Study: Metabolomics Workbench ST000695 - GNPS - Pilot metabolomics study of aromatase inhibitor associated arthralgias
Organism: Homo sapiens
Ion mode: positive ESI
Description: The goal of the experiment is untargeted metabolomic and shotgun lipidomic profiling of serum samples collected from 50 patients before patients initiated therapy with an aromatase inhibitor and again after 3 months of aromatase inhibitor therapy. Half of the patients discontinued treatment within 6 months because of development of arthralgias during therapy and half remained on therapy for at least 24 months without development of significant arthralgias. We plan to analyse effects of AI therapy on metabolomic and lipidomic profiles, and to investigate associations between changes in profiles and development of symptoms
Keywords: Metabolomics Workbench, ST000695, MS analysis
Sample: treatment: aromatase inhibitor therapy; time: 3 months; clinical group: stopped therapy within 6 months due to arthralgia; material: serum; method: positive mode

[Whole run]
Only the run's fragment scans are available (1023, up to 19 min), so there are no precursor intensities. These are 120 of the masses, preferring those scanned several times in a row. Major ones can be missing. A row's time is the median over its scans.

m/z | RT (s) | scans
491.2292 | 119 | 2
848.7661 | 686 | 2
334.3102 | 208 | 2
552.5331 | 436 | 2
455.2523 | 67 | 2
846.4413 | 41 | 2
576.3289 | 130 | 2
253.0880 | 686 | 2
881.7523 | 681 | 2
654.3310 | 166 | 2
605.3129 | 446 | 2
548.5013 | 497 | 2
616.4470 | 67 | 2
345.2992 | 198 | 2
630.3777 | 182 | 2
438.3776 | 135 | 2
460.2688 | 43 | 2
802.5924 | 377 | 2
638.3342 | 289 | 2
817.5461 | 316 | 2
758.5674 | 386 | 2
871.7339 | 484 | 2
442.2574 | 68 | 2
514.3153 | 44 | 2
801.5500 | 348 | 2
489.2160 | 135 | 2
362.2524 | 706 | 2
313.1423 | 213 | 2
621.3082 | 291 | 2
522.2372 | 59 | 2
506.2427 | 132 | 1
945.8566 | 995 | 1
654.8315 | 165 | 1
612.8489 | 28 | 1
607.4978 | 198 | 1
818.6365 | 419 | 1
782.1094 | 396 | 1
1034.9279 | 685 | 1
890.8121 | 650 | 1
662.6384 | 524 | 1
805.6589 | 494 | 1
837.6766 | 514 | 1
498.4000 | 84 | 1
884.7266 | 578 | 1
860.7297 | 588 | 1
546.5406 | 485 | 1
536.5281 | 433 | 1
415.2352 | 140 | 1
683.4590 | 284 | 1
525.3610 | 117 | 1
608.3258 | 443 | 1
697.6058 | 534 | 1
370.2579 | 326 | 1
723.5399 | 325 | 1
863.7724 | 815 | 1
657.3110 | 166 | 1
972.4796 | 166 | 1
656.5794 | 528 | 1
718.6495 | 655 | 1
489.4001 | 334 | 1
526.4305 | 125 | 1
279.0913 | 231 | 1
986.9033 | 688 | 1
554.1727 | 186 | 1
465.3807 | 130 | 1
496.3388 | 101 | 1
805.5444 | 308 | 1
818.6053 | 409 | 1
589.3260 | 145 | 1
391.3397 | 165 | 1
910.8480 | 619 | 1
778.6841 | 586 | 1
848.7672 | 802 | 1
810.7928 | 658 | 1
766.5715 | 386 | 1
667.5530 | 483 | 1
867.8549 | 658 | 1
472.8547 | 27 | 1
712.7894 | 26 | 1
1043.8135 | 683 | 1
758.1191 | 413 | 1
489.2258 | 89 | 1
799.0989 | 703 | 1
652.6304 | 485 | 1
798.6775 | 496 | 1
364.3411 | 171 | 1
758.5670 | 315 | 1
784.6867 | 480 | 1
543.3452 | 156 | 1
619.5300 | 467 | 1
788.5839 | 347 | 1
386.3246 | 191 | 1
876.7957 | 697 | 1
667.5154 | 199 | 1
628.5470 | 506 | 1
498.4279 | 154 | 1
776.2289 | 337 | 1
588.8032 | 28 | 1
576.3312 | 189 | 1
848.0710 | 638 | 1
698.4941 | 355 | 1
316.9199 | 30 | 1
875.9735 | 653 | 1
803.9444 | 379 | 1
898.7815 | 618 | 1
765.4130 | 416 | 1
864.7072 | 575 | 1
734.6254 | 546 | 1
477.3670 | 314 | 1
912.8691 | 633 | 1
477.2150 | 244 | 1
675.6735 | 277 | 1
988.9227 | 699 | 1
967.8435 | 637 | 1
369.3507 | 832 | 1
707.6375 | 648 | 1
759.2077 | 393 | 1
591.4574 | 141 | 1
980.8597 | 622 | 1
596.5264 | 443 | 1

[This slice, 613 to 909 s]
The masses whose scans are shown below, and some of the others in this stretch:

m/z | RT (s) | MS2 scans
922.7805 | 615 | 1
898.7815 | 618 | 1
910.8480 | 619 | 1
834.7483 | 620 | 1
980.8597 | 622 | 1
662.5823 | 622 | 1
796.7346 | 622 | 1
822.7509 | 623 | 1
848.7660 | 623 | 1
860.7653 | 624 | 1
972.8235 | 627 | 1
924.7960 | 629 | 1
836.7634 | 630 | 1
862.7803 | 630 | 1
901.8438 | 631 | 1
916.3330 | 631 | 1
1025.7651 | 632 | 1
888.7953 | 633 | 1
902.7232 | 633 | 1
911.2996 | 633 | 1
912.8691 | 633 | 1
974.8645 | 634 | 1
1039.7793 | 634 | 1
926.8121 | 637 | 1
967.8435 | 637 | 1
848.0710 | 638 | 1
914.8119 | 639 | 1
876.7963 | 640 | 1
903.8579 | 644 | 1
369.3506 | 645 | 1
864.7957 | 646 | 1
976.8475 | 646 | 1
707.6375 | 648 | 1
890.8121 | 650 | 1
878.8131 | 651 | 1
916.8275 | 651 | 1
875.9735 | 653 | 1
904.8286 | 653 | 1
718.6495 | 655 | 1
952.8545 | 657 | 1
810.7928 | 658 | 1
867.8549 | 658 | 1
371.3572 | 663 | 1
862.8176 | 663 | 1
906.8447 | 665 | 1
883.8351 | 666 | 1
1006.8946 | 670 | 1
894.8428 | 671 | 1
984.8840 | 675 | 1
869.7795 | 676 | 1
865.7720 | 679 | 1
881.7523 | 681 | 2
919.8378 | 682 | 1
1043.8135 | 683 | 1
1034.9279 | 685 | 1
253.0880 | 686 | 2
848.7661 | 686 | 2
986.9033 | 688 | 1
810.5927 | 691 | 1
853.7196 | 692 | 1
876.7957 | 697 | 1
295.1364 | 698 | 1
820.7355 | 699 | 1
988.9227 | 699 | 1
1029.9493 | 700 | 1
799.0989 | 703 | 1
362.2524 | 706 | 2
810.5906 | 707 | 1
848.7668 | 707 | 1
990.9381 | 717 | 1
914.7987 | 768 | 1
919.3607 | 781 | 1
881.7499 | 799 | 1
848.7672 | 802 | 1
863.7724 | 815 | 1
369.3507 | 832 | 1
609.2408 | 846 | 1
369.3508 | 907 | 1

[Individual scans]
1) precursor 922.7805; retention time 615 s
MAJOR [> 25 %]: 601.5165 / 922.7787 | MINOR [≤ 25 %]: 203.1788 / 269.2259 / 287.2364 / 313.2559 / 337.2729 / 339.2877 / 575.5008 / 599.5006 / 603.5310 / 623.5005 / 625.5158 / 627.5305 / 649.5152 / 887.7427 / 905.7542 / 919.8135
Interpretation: [M+NH4]+ of TG 56:7, C59H100O6 (rule-based lipid annotation).
Peak formulas, by exact mass:
269.2259 = C20H29+
287.2364 = C20H31O+
337.2729 = C21H37O3+
339.2877 = C21H39O3+
575.5008 = C37H67O4+
599.5006 = C39H67O4+
601.5165 = C39H69O4+
623.5005 = C41H67O4+
625.5158 = C41H69O4+
922.7787 = C59H104NO6+ precursor

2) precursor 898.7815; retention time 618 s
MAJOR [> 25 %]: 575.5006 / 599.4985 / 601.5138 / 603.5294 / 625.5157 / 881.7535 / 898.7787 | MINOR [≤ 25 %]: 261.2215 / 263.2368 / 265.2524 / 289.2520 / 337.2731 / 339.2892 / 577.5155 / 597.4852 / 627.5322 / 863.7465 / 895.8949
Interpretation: Lipid: TG 54:5 (C57H100O6, [M+NH4]+).
Peak formulas, by exact mass:
261.2215 = C18H29O+
263.2368 = C18H31O+
265.2524 = C18H33O+
337.2731 = C21H37O3+
339.2892 = C21H39O3+
575.5006 = C37H67O4+
597.4852 = C39H65O4+
625.5157 = C41H69O4+
627.5322 = C41H71O4+
863.7465 = C57H99O5+ loss of H2O + NH3
898.7787 = C57H104NO6+ precursor

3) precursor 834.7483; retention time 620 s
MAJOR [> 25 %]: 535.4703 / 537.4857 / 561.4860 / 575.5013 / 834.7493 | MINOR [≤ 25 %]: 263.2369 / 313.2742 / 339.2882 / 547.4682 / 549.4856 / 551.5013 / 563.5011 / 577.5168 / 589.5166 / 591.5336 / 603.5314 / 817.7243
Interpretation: triacylglycerol; TG 49:2; C52H96O6; [M+NH4]+. Sum composition; the individual chains are not resolved.
Peak formulas, by exact mass:
535.4703 = C34H63O4+
537.4857 = C34H65O4+
549.4856 = C35H65O4+
561.4860 = C36H65O4+
563.5011 = C36H67O4+
575.5013 = C37H67O4+
577.5168 = C37H69O4+
589.5166 = C38H69O4+
603.5314 = C39H71O4+
817.7243 = C52H97O6+ loss of NH3
834.7493 = C52H100NO6+ precursor

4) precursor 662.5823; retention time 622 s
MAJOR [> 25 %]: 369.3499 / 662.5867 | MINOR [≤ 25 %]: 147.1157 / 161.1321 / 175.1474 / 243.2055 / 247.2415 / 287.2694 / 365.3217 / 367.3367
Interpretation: [M+NH4]+ of CE 18:4, C45H72O2 (rule-based lipid annotation). The chain is known only by its carbons and double bonds.
Peak formulas, by exact mass:
365.3217 = C27H41+
367.3367 = C27H43+
369.3499 = C27H45+
662.5867 = C45H76NO2+ precursor

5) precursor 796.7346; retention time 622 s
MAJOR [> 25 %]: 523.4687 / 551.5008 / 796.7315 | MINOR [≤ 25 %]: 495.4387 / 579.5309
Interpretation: [M+NH4]+ of TG 46:0, C49H94O6 (rule-based lipid annotation).
Peak formulas, by exact mass:
495.4387 = C31H59O4+
551.5008 = C35H67O4+
796.7315 = C49H98NO6+ precursor

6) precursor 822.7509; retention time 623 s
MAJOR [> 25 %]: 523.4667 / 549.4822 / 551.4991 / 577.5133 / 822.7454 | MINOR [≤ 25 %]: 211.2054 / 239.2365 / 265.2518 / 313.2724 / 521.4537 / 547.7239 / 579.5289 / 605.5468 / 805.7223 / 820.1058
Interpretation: The ion is C51H100NO6+. This scan alone may not settle the call. Some main peaks are unassigned, so the spectrum may be mixed.

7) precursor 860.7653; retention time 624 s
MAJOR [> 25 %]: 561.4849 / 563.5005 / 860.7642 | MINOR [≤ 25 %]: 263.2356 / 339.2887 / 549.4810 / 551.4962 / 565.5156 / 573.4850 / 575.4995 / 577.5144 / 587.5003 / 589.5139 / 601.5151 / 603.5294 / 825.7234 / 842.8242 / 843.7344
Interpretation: Level 3: TG 51:3 | C54H98O6 | [M+NH4]+.
Peak formulas, by exact mass:
339.2887 = C21H39O3+
561.4849 = C36H65O4+
563.5005 = C36H67O4+
573.4850 = C37H65O4+
587.5003 = C38H67O4+
860.7642 = C54H102NO6+ precursor

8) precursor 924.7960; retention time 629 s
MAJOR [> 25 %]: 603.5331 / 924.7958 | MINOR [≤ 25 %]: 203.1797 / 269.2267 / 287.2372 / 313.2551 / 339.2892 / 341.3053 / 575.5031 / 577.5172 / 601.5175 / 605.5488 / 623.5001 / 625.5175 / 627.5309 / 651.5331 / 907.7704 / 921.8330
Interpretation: triacylglycerol; TG 56:6; C59H102O6; [M+NH4]+. Sum composition; the individual chains are not resolved.
Peak formulas, by exact mass:
203.1797 = C15H23+
269.2267 = C20H29+
287.2372 = C20H31O+
339.2892 = C21H39O3+
577.5172 = C37H69O4+
601.5175 = C39H69O4+
603.5331 = C39H71O4+
605.5488 = C39H73O4+
623.5001 = C41H67O4+
625.5175 = C41H69O4+
651.5331 = C43H71O4+
907.7704 = C59H103O6+ loss of NH3
924.7958 = C59H106NO6+ precursor

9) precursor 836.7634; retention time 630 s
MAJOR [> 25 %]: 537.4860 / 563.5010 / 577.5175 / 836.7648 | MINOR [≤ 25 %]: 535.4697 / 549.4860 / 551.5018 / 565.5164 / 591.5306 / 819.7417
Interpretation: Level 3: TG 49:1 | C52H98O6 | [M+NH4]+.
Peak formulas, by exact mass:
537.4860 = C34H65O4+
549.4860 = C35H65O4+
551.5018 = C35H67O4+
563.5010 = C36H67O4+
565.5164 = C36H69O4+
577.5175 = C37H69O4+
836.7648 = C52H102NO6+ precursor

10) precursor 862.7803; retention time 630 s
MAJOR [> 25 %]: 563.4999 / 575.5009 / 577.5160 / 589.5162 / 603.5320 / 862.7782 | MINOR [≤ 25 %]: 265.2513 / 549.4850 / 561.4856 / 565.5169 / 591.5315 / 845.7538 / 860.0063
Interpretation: Level 3: TG 51:2 | C54H100O6 | [M+NH4]+.
Peak formulas, by exact mass:
565.5169 = C36H69O4+
575.5009 = C37H67O4+
577.5160 = C37H69O4+
589.5162 = C38H69O4+
591.5315 = C38H71O4+
603.5320 = C39H71O4+
862.7782 = C54H104NO6+ precursor

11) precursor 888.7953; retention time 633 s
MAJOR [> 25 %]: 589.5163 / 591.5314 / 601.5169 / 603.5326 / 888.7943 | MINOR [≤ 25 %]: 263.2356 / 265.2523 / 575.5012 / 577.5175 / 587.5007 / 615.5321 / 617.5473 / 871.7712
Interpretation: Lipid: TG 53:3 (C56H102O6, [M+NH4]+).
Peak formulas, by exact mass:
575.5012 = C37H67O4+
587.5007 = C38H67O4+
589.5163 = C38H69O4+
601.5169 = C39H69O4+
603.5326 = C39H71O4+
615.5321 = C40H71O4+
871.7712 = C56H103O6+ loss of NH3
888.7943 = C56H106NO6+ precursor

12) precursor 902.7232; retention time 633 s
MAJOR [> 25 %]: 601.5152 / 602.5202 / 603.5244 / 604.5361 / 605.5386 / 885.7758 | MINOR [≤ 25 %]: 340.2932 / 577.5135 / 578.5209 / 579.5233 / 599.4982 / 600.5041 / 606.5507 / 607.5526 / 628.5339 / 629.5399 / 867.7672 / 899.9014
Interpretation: Ion formula probably C58H96NO6+.

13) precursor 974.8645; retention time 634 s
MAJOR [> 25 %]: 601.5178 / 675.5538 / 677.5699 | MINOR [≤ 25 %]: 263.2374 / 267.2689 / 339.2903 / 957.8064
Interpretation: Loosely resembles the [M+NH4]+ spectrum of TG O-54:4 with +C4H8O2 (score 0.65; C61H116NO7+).

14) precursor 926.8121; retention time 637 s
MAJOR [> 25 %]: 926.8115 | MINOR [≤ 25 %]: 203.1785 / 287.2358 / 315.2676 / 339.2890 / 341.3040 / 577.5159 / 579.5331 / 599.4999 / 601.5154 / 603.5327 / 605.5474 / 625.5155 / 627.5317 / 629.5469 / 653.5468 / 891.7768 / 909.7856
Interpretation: [M+NH4]+ of TG 56:5, C59H104O6 (rule-based lipid annotation). Sum composition; the individual chains are not resolved.
Peak formulas, by exact mass:
203.1785 = C15H23+
287.2358 = C20H31O+
315.2676 = C22H35O+
339.2890 = C21H39O3+
341.3040 = C21H41O3+
577.5159 = C37H69O4+
579.5331 = C37H71O4+
603.5327 = C39H71O4+
605.5474 = C39H73O4+
627.5317 = C41H71O4+
629.5469 = C41H73O4+
653.5468 = C43H73O4+
891.7768 = C59H103O5+ loss of H2O + NH3
909.7856 = C59H105O6+ loss of NH3
926.8115 = C59H108NO6+ precursor

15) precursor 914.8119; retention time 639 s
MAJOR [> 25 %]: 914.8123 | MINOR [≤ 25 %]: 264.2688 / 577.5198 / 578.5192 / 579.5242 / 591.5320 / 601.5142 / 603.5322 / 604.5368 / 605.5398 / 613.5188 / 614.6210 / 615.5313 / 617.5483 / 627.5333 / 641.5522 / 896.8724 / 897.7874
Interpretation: Lipid: TG 55:4 (C58H104O6, [M+NH4]+).
Peak formulas, by exact mass:
264.2688 = C18H34N+
577.5198 = C37H69O4+
591.5320 = C38H71O4+
603.5322 = C39H71O4+
613.5188 = C40H69O4+
614.6210 = C42H80NO+
615.5313 = C40H71O4+
617.5483 = C40H73O4+
627.5333 = C41H71O4+
641.5522 = C42H73O4+
897.7874 = C58H105O6+ loss of NH3
914.8123 = C58H108NO6+ precursor

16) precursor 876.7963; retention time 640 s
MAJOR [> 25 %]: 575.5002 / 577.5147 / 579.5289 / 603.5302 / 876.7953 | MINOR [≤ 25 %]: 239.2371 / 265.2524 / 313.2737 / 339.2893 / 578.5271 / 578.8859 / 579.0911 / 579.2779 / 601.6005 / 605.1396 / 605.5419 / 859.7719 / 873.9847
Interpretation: Level 3: TG 52:2 | C55H102O6 | [M+NH4]+.
Peak formulas, by exact mass:
265.2524 = C18H33O+
575.5002 = C37H67O4+
859.7719 = C55H103O6+ loss of NH3
876.7953 = C55H106NO6+ precursor

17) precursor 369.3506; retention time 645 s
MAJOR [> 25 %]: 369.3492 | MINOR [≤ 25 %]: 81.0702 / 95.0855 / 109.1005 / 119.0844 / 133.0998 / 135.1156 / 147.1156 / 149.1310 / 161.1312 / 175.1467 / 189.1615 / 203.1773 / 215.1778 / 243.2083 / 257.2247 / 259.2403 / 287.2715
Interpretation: Small ions: 109.1005 C8H13+, 95.0855 C7H11+, 81.0702 C6H9+.

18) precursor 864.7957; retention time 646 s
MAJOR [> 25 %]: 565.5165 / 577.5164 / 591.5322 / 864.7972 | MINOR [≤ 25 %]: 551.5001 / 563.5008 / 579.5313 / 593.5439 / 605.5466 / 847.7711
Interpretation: Lipid: TG 51:1 (C54H102O6, [M+NH4]+). Only the total of carbons and double bonds is known.
Peak formulas, by exact mass:
563.5008 = C36H67O4+
565.5165 = C36H69O4+
577.5164 = C37H69O4+
591.5322 = C38H71O4+
864.7972 = C54H106NO6+ precursor

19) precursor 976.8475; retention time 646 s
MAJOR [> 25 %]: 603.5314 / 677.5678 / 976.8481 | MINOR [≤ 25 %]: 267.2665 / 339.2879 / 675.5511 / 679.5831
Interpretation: Ion formula probably C60H114NO8+.
Peak formulas, by exact mass:
603.5314 = C39H71O4+
677.5678 = C42H77O6+
976.8481 = C60H114NO8+ precursor

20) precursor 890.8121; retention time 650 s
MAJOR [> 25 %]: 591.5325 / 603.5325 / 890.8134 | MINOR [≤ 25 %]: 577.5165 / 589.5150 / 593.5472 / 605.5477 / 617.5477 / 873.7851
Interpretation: Lipid: TG 53:2 (C56H104O6, [M+NH4]+).
Peak formulas, by exact mass:
577.5165 = C37H69O4+
591.5325 = C38H71O4+
593.5472 = C38H73O4+
603.5325 = C39H71O4+
605.5477 = C39H73O4+
617.5477 = C40H73O4+
890.8134 = C56H108NO6+ precursor

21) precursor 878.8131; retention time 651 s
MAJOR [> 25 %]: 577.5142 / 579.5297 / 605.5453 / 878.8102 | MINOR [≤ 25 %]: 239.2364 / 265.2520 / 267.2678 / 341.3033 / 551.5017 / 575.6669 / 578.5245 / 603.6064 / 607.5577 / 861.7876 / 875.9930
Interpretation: [M+NH4]+ of TG 52:1, C55H104O6 (rule-based lipid annotation).
Peak formulas, by exact mass:
265.2520 = C18H33O+
551.5017 = C35H67O4+
861.7876 = C55H105O6+ loss of NH3
878.8102 = C55H108NO6+ precursor

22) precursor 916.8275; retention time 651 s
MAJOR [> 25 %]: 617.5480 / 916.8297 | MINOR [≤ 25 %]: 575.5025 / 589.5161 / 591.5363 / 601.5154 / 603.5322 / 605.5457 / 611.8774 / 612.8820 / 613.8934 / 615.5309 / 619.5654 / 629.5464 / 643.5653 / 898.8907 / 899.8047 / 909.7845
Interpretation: Lipid: TG 55:3 (C58H106O6, [M+NH4]+).
Peak formulas, by exact mass:
603.5322 = C39H71O4+
617.5480 = C40H73O4+
619.5654 = C40H75O4+
899.8047 = C58H107O6+ loss of NH3
916.8297 = C58H110NO6+ precursor

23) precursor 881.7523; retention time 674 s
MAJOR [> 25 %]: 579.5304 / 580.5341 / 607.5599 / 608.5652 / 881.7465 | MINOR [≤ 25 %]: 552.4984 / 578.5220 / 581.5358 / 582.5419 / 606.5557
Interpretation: The ion is C55H102NaO6+. Another ion of the same compound would help confirm this.

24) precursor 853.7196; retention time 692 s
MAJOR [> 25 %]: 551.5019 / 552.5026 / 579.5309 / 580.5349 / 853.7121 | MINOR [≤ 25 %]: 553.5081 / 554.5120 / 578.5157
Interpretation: The ion is C53H98NaO6+. Another ion of the same compound would help confirm this.

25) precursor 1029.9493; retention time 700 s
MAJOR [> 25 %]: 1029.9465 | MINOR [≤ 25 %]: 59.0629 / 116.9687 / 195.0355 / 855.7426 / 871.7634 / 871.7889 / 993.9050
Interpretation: The ion is C65H125N2O6+. Another ion of the same compound would help confirm this.

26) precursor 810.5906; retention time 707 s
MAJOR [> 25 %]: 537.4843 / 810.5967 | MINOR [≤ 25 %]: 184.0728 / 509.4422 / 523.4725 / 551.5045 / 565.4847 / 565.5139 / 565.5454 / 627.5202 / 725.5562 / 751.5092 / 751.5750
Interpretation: Ion formula probably C46H85NO8P+. Confidence 0.80.
Peak formulas, by exact mass:
184.0728 = C5H15NO4P+
523.4725 = C33H63O4+
551.5045 = C35H67O4+
810.5967 = C46H85NO8P+ precursor

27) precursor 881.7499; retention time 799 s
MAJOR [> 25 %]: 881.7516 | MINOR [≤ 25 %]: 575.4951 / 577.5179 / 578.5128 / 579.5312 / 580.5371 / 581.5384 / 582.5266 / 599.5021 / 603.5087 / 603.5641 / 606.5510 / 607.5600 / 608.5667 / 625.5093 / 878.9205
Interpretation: Ion formula probably C55H102NaO6+. Another ion of the same compound would help confirm this.

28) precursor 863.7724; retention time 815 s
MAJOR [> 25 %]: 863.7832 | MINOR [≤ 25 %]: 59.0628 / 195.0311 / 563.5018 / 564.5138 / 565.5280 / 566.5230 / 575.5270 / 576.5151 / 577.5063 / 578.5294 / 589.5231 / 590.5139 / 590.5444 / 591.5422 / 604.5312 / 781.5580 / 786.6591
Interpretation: Ion formula probably C53H103N2O6+. Another ion of the same compound would help confirm this.

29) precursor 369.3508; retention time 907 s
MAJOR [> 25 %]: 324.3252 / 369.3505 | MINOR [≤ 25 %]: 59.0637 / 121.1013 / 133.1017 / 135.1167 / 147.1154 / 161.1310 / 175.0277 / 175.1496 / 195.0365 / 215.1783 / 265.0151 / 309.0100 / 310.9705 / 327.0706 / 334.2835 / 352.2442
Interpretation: Small ions: 135.1167 C10H15+, 133.1017 C10H13+, 121.1013 C9H13+.

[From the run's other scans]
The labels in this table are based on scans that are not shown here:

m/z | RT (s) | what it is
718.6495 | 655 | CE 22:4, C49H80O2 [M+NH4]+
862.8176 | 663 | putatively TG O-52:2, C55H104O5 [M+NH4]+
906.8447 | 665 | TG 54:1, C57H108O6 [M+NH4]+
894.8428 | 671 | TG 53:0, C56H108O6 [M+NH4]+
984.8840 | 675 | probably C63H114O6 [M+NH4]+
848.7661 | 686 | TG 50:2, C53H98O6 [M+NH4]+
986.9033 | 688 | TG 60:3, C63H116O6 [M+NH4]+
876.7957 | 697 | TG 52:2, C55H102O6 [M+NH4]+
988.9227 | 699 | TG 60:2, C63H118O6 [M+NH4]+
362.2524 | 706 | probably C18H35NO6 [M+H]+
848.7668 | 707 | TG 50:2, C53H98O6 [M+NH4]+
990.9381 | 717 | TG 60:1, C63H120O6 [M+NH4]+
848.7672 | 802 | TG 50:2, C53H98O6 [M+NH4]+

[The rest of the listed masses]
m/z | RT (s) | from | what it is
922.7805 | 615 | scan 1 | TG 56:7, C59H100O6 [M+NH4]+
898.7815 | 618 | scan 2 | TG 54:5, C57H100O6 [M+NH4]+
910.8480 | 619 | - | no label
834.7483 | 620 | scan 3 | TG 49:2, C52H96O6 [M+NH4]+
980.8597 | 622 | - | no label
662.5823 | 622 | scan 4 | CE 18:4, C45H72O2 [M+NH4]+
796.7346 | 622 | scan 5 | TG 46:0, C49H94O6 [M+NH4]+
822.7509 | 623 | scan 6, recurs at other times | probably C51H100NO6+ (the spectrum may be mixed) (perhaps background, or a peak's tail)
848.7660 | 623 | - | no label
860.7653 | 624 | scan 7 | TG 51:3, C54H98O6 [M+NH4]+
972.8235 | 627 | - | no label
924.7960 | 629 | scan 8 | TG 56:6, C59H102O6 [M+NH4]+
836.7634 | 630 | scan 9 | TG 49:1, C52H98O6 [M+NH4]+
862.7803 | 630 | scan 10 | TG 51:2, C54H100O6 [M+NH4]+
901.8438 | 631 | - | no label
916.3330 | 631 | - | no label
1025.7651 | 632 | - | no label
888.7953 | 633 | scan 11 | TG 53:3, C56H102O6 [M+NH4]+
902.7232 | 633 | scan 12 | tentatively C58H96NO6+
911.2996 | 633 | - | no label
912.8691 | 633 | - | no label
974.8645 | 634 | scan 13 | no label
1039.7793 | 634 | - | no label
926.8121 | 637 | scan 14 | TG 56:5, C59H104O6 [M+NH4]+
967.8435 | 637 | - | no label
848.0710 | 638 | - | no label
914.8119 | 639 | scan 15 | TG 55:4, C58H104O6 [M+NH4]+
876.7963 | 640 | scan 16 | TG 52:2, C55H102O6 [M+NH4]+
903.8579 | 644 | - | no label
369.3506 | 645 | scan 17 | no label
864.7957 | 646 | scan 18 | TG 51:1, C54H102O6 [M+NH4]+
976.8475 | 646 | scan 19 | tentatively C60H114NO8+
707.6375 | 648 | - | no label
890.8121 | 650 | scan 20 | TG 53:2, C56H104O6 [M+NH4]+
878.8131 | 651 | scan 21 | TG 52:1, C55H104O6 [M+NH4]+
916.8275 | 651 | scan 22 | TG 55:3, C58H106O6 [M+NH4]+
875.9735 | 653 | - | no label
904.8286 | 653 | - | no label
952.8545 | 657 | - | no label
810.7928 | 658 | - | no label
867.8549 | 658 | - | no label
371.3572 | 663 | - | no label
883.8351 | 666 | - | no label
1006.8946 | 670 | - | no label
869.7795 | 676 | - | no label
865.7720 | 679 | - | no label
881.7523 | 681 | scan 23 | probably C55H102NaO6+
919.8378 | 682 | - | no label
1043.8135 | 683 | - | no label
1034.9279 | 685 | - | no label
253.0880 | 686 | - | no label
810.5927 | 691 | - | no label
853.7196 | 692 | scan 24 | probably C53H98NaO6+
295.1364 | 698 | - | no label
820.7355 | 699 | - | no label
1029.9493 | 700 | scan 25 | probably C65H125N2O6+
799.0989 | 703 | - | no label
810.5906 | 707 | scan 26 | tentatively C46H85NO8P+
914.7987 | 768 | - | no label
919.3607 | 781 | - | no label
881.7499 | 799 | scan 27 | tentatively C55H102NaO6+
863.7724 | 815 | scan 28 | tentatively C53H103N2O6+
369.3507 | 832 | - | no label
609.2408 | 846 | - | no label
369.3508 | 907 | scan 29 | no label